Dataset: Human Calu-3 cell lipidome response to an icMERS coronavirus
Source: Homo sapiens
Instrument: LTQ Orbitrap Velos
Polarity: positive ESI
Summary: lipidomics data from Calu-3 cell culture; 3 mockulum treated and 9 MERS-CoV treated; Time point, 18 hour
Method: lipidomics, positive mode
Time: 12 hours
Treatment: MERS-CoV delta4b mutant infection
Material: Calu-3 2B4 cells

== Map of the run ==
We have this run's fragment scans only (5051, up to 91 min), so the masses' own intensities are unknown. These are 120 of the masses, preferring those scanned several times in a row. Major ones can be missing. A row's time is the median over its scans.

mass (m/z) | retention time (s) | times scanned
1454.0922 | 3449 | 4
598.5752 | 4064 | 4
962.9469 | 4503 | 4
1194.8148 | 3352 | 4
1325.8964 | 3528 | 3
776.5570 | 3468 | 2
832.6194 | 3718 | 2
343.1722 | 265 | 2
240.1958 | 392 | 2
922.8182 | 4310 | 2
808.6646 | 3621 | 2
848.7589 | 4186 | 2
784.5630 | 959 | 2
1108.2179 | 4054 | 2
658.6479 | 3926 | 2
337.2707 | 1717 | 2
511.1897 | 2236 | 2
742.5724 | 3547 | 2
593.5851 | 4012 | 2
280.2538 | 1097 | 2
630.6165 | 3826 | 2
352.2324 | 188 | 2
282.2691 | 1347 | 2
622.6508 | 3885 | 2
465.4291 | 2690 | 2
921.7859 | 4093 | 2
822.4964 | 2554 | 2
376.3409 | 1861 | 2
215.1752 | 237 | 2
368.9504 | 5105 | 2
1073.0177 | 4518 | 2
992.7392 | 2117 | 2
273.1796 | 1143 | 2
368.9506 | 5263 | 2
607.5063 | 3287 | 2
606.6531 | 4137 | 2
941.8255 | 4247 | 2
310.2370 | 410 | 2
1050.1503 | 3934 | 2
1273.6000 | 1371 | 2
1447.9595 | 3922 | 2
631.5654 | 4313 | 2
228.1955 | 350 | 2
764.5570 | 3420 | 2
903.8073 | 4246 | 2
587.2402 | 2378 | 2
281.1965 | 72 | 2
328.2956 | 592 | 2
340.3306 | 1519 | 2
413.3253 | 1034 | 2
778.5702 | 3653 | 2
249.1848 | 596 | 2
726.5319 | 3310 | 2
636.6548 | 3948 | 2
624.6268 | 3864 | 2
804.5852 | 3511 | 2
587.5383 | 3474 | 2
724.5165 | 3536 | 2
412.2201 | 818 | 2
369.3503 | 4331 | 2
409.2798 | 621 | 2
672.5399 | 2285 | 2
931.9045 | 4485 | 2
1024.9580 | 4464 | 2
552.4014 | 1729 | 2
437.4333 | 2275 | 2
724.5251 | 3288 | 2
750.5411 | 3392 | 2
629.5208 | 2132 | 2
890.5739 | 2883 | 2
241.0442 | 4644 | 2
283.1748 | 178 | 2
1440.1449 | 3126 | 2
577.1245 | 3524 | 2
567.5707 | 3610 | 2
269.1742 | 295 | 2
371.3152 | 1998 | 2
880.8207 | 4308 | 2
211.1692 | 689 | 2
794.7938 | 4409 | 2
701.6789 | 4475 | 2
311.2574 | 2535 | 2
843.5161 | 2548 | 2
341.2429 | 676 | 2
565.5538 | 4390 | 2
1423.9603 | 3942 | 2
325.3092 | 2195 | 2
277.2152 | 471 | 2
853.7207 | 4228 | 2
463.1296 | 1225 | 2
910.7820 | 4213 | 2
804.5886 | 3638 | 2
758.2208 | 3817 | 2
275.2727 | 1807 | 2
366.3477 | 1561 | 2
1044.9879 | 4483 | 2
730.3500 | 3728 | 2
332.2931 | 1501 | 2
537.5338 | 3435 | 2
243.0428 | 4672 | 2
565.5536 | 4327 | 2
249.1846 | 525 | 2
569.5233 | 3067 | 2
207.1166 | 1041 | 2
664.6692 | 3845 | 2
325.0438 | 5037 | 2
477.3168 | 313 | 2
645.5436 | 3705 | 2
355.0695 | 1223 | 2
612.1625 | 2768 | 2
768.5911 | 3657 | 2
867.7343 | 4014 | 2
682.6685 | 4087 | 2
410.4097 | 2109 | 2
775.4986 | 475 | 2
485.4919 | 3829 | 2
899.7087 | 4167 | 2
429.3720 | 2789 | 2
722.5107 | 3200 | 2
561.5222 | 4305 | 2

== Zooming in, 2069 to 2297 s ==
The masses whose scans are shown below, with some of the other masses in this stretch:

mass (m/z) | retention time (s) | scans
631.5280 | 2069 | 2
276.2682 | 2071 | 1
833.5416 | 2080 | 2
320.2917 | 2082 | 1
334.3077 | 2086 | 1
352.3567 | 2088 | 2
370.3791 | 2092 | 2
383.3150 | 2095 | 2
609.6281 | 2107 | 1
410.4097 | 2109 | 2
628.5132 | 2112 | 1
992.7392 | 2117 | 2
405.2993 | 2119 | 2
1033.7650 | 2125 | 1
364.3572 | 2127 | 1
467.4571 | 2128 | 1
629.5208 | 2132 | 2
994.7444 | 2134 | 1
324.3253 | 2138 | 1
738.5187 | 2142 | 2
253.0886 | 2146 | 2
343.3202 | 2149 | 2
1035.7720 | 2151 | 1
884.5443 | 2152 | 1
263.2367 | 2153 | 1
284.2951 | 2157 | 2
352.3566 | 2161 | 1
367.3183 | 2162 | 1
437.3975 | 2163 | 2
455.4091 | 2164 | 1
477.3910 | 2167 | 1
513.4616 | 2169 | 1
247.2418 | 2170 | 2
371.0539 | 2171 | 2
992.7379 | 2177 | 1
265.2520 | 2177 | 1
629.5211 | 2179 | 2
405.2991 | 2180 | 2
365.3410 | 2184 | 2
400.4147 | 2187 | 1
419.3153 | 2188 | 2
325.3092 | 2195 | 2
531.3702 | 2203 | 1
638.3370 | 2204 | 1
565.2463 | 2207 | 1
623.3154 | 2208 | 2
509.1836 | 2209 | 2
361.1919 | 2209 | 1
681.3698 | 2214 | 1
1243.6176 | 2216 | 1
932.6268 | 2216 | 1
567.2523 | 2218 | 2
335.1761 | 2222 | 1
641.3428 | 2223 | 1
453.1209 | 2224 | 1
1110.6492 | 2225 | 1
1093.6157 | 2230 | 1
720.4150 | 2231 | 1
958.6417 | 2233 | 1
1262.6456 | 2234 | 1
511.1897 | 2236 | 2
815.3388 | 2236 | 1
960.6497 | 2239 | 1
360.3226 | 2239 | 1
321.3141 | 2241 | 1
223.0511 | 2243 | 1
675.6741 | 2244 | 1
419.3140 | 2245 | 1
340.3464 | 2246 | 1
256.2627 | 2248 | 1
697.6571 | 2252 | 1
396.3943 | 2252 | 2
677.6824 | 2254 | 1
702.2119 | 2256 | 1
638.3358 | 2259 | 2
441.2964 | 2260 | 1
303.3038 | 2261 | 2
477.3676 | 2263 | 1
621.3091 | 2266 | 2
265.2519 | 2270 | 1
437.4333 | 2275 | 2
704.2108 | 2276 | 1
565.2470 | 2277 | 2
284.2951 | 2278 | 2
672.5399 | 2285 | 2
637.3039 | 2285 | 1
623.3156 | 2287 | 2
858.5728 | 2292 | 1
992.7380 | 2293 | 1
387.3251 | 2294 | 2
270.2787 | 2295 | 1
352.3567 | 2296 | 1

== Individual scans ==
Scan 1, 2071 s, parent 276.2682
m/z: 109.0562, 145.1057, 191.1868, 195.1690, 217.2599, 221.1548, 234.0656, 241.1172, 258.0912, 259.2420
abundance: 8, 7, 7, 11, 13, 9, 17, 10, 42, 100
Composition C19H34N+; not identified further.
Peak assignments:
259.2420 C19H31+ loss of NH3

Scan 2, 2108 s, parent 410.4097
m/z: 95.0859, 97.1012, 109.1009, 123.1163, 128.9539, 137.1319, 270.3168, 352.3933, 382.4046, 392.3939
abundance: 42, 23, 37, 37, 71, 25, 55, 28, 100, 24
By mass alone: 109.1009 C8H13+, 97.1012 C7H13+, 95.0859 C7H11+.

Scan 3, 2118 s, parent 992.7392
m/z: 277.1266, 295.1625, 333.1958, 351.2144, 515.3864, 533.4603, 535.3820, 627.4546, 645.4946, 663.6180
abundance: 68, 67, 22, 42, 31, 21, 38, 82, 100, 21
Tentative composition C57H102NO12+. A better scan would help confirm this.
Peak assignments:
645.4946 C36H69O9+

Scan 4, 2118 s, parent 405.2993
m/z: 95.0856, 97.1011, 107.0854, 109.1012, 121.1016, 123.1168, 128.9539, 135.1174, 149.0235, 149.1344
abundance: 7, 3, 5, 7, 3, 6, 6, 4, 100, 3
Tentative composition C25H41O4+. Likely class: Benzene and substituted derivatives.
Peak assignments:
149.0235 C8H5O3+
123.1168 C9H15+
109.1012 C8H13+
107.0854 C8H11+
95.0856 C7H11+

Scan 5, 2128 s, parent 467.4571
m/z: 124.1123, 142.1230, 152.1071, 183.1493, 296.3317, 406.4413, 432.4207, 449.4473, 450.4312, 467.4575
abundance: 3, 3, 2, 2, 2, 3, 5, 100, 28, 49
Composition C29H59N2O2+; not identified further.
Peak assignments:
467.4575 C29H59N2O2+ (precursor)
450.4312 C29H56NO2+ loss of NH3
449.4473 C29H57N2O+ loss of H2O
432.4207 C29H54NO+ loss of H2O + NH3

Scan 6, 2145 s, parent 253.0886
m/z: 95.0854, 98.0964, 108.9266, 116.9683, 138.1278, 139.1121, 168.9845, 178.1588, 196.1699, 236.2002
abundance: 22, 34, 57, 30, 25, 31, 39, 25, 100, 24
By mass alone: 139.1121 C9H15O+, 95.0854 C7H11+.

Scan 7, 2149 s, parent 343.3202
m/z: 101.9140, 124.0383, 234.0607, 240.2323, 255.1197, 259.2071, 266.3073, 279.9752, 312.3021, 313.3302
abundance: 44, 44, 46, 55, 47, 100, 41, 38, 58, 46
Tentative composition C21H43O3+. A better scan would help confirm this.

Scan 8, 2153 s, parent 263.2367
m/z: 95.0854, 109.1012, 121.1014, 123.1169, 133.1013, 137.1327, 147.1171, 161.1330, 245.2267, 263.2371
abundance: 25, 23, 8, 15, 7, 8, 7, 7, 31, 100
Composition C18H31O+; not identified further. Likely class: Fatty Acyls.
Peak assignments:
263.2371 C18H31O+ (precursor)
245.2267 C18H29+ loss of H2O
161.1330 C12H17+
147.1171 C11H15+
137.1327 C10H17+
133.1013 C10H13+
123.1169 C9H15+
121.1014 C9H13+
109.1012 C8H13+
95.0854 C7H11+

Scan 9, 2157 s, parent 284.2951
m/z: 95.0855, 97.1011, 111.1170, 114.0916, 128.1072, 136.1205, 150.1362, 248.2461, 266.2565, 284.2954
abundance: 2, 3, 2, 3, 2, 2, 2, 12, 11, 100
Tentative composition C18H38NO+. A better scan would help confirm this.

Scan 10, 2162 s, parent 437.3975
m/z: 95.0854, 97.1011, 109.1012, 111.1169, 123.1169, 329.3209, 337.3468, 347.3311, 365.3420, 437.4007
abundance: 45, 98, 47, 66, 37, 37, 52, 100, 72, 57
Tentative composition C28H53O3+.
Peak assignments:
437.4007 C28H53O3+ (precursor)
365.3420 C24H45O2+ loss of C4H8O
347.3311 C24H43O+ loss of C4H10O2
337.3468 C23H45O+
123.1169 C9H15+
111.1169 C8H15+
109.1012 C8H13+
97.1011 C7H13+
95.0854 C7H11+

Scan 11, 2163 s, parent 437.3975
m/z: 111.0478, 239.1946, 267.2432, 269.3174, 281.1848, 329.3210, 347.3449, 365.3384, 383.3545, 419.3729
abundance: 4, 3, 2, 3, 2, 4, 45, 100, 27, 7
Tentative composition C28H53O3+. A better scan would help confirm this.

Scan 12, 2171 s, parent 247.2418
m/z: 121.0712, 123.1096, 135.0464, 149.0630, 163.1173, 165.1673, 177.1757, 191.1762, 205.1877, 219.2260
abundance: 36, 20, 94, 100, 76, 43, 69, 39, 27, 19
Composition C18H31+; not identified further. A better scan would help confirm this. Much of the strong signal is not assigned to this ion.

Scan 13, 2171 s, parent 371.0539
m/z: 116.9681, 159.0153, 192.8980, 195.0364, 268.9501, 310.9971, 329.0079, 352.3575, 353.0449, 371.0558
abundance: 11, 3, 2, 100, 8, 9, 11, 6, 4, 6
Likely metal adduct ion.

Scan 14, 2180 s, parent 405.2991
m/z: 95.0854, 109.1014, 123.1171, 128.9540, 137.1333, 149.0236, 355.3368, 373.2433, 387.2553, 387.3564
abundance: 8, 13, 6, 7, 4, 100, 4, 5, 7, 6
Tentative composition C25H41O4+. Likely class: Benzene and substituted derivatives.
Peak assignments:
149.0236 C8H5O3+
137.1333 C10H17+
123.1171 C9H15+
109.1014 C8H13+
95.0854 C7H11+

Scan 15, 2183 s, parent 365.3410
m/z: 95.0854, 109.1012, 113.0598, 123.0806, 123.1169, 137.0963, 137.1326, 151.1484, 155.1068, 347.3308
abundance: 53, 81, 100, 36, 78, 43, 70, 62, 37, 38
Composition C24H45O2+; not identified further.
Peak assignments:
347.3308 C24H43O+ loss of H2O
155.1068 C9H15O2+
151.1484 C11H19+
137.1326 C10H17+
137.0963 C9H13O+
123.1169 C9H15+
123.0806 C8H11O+
113.0598 C6H9O2+
109.1012 C8H13+
95.0854 C7H11+

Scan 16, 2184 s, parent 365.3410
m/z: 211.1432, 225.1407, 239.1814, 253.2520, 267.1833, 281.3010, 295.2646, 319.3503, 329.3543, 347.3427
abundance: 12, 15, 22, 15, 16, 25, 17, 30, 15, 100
Composition C24H45O2+; not identified further. A better scan would help confirm this. Much of the strong signal is not assigned to this ion.

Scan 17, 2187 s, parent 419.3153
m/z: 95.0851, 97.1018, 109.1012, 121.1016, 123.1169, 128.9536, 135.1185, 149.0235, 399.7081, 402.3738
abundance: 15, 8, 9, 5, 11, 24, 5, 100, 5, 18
C26H43O4+; most likely C26H42O4 as [M+H]+. No structure assigned. Likely class: Benzene and substituted derivatives.
Peak assignments:
149.0235 C8H5O3+
123.1169 C9H15+
121.1016 C9H13+
109.1012 C8H13+
97.1018 C7H13+
95.0851 C7H11+

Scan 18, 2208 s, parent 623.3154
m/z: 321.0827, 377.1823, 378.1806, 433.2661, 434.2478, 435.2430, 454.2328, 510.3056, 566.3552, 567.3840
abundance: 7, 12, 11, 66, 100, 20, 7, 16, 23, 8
Tentative composition C33H51O7P2+. What was isolated is the M+2 isotope of that ion.

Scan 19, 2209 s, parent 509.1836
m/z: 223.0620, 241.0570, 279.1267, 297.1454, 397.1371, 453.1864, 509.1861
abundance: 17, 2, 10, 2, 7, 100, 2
Ranked ion formulas (unconfirmed): C26H29N4O5S+ 0.08.

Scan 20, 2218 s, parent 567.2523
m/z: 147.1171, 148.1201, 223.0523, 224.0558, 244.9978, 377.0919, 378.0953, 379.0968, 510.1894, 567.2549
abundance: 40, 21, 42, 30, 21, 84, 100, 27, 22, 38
By mass alone: 147.1171 C11H15+.

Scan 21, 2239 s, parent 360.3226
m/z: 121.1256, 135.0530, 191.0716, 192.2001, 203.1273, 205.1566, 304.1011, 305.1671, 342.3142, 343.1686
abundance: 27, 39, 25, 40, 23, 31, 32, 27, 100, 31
Tentative composition C22H43NNaO+. This ion alone may not settle the call.

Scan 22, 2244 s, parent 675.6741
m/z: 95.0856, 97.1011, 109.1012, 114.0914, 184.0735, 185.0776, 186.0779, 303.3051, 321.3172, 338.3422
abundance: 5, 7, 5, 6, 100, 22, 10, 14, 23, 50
The ion at 338.3422 would be the monomer if this is a proton-bound dimer. By mass alone: 114.0914 C6H12NO+, 97.1011 C7H13+, 95.0856 C7H11+.

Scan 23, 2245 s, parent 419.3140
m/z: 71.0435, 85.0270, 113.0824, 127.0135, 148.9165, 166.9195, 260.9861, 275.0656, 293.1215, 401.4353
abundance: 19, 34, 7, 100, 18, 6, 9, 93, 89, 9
Composition C26H43O4+; not identified further. A better scan would help confirm this. Much of the strong signal is not assigned to this ion.

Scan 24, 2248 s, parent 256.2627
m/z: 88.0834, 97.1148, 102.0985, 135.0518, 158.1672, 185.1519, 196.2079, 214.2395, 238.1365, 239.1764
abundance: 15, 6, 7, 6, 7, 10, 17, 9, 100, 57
Tentative composition C16H34NO+. A better scan would help confirm this. Much of the strong signal is not assigned to this ion.

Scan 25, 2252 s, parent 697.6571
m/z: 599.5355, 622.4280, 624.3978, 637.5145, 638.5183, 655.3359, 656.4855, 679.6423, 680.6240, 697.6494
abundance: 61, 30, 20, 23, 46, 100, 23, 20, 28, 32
Composition C44H86N2NaO2+; not identified further. This ion alone may not settle the call. Much of the strong signal is not assigned to this ion.

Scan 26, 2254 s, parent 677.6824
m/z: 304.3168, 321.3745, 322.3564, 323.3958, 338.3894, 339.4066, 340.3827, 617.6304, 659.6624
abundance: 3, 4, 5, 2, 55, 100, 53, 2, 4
Tentative composition C44H87N2O2+. What was isolated is the M+2 isotope of that ion.

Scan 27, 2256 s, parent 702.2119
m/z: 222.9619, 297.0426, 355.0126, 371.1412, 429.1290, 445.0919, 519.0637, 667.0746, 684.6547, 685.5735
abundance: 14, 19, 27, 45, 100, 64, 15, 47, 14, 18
Likely siloxane background ion. A better scan would help confirm this.

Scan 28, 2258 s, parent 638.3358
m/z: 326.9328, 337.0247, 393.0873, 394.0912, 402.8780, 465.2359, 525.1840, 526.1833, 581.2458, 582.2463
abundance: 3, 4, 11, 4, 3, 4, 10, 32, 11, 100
Tentative composition C33H54NO7P2+. This ion alone may not settle the call. Much of the strong signal is not assigned to this ion.

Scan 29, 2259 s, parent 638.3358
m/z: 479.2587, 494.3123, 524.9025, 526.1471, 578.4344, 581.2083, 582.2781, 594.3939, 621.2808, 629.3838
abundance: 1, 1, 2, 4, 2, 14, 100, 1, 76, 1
Tentative composition C33H54NO7P2+. This ion alone may not settle the call.

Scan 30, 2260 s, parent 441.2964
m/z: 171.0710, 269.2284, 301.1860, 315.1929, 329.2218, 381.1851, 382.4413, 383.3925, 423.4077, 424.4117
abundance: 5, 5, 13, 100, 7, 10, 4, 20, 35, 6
[M+Na]+ of C26H42O4; a weak lead is Diisononyl phthalate, CC(C)CCCCCCOC(=O)c1ccccc1C(=O)OCCCCCCC(C)C or something close to it. Likely class: Benzene and substituted derivatives. This ion alone may not settle the call.
Peak assignments:
315.1929 C18H28NaO3+

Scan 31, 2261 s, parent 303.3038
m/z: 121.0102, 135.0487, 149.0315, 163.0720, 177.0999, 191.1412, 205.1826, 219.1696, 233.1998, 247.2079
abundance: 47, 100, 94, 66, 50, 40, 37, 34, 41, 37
Composition C22H39+; not identified further. A better scan would help confirm this. Much of the strong signal is not assigned to this ion.

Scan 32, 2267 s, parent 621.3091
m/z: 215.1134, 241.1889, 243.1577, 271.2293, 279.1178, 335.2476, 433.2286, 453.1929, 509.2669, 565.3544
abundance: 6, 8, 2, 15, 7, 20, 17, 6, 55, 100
Composition C33H51O7P2+; not identified further. A better scan would help confirm this.

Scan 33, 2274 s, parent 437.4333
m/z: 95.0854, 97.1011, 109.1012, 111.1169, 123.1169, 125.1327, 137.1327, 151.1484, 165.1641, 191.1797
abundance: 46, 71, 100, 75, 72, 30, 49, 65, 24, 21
C29H57O2+; most likely C29H56O2 as [M+H]+. No structure assigned.
Peak assignments:
191.1797 C14H23+
165.1641 C12H21+
151.1484 C11H19+
137.1327 C10H17+
125.1327 C9H17+
123.1169 C9H15+
111.1169 C8H15+
109.1012 C8H13+
97.1011 C7H13+
95.0854 C7H11+

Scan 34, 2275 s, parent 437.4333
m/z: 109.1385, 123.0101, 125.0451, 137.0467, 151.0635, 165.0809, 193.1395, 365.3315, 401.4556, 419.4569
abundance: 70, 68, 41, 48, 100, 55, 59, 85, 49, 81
Composition C29H57O2+; not identified further. A better scan would help confirm this. Much of the strong signal is not assigned to this ion.

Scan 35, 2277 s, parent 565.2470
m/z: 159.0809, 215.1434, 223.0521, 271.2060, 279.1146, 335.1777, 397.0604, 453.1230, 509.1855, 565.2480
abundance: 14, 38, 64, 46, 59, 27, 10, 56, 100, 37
Tentative composition C29H43O7P2+.
Peak assignments:
565.2480 C29H43O7P2+ (precursor)
509.1855 C25H35O7P2+ loss of C4H8
453.1230 C21H27O7P2+
397.0604 C17H19O7P2+
335.1777 C19H28O3P+
279.1146 C15H20O3P+
271.2060 C19H27O+
223.0521 C11H12O3P+
215.1434 C15H19O+
159.0809 C11H11O+

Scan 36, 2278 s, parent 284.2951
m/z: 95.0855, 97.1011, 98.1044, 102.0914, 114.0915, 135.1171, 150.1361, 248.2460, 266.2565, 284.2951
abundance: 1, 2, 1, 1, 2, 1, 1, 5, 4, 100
Tentative composition C18H38NO+.

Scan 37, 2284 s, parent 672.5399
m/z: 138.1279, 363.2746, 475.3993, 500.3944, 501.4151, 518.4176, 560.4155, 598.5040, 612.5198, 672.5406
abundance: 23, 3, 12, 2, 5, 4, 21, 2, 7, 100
Precursor loses C2H4O2 to 612.5198. Ranked ion formulas (unconfirmed): C38H74NO8+ 0.83. The first would be C38H73NO8 as [M+H]+. Assuming C38H74NO8+: fragments: 612.5198 C36H70NO6+, 598.5040 C35H68NO6+, 560.4155 C30H58NO8+, 501.4151 C29H57O6+, 500.3944 C28H54NO6+, 475.3993 C27H55O6+, 363.2746 C19H39O6+, 138.1279 C9H16N+.

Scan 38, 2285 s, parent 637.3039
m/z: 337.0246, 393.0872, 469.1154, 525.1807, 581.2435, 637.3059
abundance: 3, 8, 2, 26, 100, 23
Precursor loses C4H8 to 581.2435. Ranked ion formulas (unconfirmed): C29H49O15+ 0.51; C27H50NaO15+ 0.11. The first would be C29H48O15 as [M+H]+. Assuming C29H49O15+: assigned ions: 581.2435 C25H41O15+, 525.1807 C21H33O15+, 393.0872 C11H21O15+.

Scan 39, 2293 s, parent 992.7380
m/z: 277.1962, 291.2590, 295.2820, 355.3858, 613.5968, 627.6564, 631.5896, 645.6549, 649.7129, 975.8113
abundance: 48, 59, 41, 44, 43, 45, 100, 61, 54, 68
Tentative composition C57H102NO12+. A better scan would help confirm this.

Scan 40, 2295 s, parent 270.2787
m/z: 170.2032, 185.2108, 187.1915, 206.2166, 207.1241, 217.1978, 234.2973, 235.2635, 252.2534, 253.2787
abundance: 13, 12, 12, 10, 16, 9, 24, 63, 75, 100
Tentative composition C17H36NO+. Much of the strong signal is not assigned to this ion.

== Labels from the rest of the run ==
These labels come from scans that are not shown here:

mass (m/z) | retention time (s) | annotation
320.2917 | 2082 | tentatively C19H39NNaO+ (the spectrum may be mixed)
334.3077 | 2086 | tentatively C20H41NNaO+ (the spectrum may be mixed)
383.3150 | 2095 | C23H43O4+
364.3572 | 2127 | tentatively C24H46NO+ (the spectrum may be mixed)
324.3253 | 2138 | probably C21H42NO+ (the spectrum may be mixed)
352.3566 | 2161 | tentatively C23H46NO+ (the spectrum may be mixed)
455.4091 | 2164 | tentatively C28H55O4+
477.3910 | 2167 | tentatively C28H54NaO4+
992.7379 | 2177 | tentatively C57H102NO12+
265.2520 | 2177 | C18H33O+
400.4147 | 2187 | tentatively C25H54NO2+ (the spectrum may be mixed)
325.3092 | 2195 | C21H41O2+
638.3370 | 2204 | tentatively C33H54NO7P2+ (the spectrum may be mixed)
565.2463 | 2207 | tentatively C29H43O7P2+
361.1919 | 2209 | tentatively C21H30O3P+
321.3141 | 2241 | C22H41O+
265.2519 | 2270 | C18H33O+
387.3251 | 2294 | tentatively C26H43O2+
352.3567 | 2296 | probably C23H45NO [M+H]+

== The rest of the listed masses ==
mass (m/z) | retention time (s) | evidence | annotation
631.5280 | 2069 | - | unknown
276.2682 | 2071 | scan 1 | C19H34N+
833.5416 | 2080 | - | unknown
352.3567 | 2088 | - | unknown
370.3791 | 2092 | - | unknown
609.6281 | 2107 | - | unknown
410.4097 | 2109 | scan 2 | unknown
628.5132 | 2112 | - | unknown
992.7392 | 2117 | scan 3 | tentatively C57H102NO12+
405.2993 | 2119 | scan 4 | tentatively C25H41O4+
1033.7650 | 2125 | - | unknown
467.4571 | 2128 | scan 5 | C29H59N2O2+
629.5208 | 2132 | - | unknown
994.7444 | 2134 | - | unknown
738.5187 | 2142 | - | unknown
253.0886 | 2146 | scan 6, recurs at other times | unknown (perhaps background, or a peak's tail)
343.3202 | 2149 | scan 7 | tentatively C21H43O3+
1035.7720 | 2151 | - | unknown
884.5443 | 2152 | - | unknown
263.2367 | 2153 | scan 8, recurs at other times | C18H31O+ (perhaps background, or a peak's tail)
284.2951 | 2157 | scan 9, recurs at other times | tentatively C18H38NO+ (perhaps background, or a peak's tail)
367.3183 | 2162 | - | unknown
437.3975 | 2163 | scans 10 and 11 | tentatively C28H53O3+
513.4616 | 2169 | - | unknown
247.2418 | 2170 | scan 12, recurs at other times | probably C18H31+ (the spectrum may be mixed) (perhaps background, or a peak's tail)
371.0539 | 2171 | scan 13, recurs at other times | probably a metal adduct ion (perhaps background, or a peak's tail)
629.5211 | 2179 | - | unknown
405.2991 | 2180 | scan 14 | tentatively C25H41O4+
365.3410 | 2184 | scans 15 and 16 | C24H45O2+
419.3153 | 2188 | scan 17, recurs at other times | probably C26H42O4 [M+H]+ (perhaps background, or a peak's tail)
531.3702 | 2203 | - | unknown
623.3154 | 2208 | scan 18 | perhaps an isotope peak of C33H51O7P2+
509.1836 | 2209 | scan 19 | unknown
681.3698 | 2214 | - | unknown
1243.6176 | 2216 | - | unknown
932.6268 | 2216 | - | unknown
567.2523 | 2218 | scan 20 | unknown
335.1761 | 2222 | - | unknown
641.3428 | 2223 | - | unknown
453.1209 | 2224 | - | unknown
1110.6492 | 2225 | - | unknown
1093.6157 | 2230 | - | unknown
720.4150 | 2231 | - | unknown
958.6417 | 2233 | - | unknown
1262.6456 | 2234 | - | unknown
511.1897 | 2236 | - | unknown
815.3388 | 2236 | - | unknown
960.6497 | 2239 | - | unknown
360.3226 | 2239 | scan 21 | tentatively C22H43NNaO+
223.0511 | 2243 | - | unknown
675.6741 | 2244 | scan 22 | unknown
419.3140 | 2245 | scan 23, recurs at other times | probably C26H43O4+ (the spectrum may be mixed) (perhaps background, or a peak's tail)
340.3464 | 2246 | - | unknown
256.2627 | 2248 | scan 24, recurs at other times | tentatively C16H34NO+ (the spectrum may be mixed) (perhaps background, or a peak's tail)
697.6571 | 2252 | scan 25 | probably C44H86N2NaO2+ (the spectrum may be mixed)
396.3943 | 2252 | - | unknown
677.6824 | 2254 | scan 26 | perhaps an isotope peak of C44H87N2O2+
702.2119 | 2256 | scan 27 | probably a siloxane background ion
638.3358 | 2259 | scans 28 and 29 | tentatively C33H54NO7P2+ (the spectrum may be mixed)
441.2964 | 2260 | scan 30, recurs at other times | tentatively Diisononyl phthalate or an isomer, C26H42O4 [M+Na]+, usually a lab contaminant (perhaps background, or a peak's tail)
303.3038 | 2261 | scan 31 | probably C22H39+ (the spectrum may be mixed)
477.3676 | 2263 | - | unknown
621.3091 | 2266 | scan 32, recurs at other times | probably C33H51O7P2+ (perhaps background, or a peak's tail)
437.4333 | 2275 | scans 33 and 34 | probably C29H56O2 [M+H]+
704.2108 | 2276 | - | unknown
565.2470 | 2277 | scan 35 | tentatively C29H43O7P2+
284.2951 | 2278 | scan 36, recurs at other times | tentatively C18H38NO+ (perhaps background, or a peak's tail)
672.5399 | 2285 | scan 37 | unknown
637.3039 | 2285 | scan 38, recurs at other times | unknown (perhaps background, or a peak's tail)
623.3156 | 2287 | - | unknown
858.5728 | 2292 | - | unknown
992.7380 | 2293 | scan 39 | tentatively C57H102NO12+
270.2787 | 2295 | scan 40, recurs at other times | tentatively C17H36NO+ (the spectrum may be mixed) (perhaps background, or a peak's tail)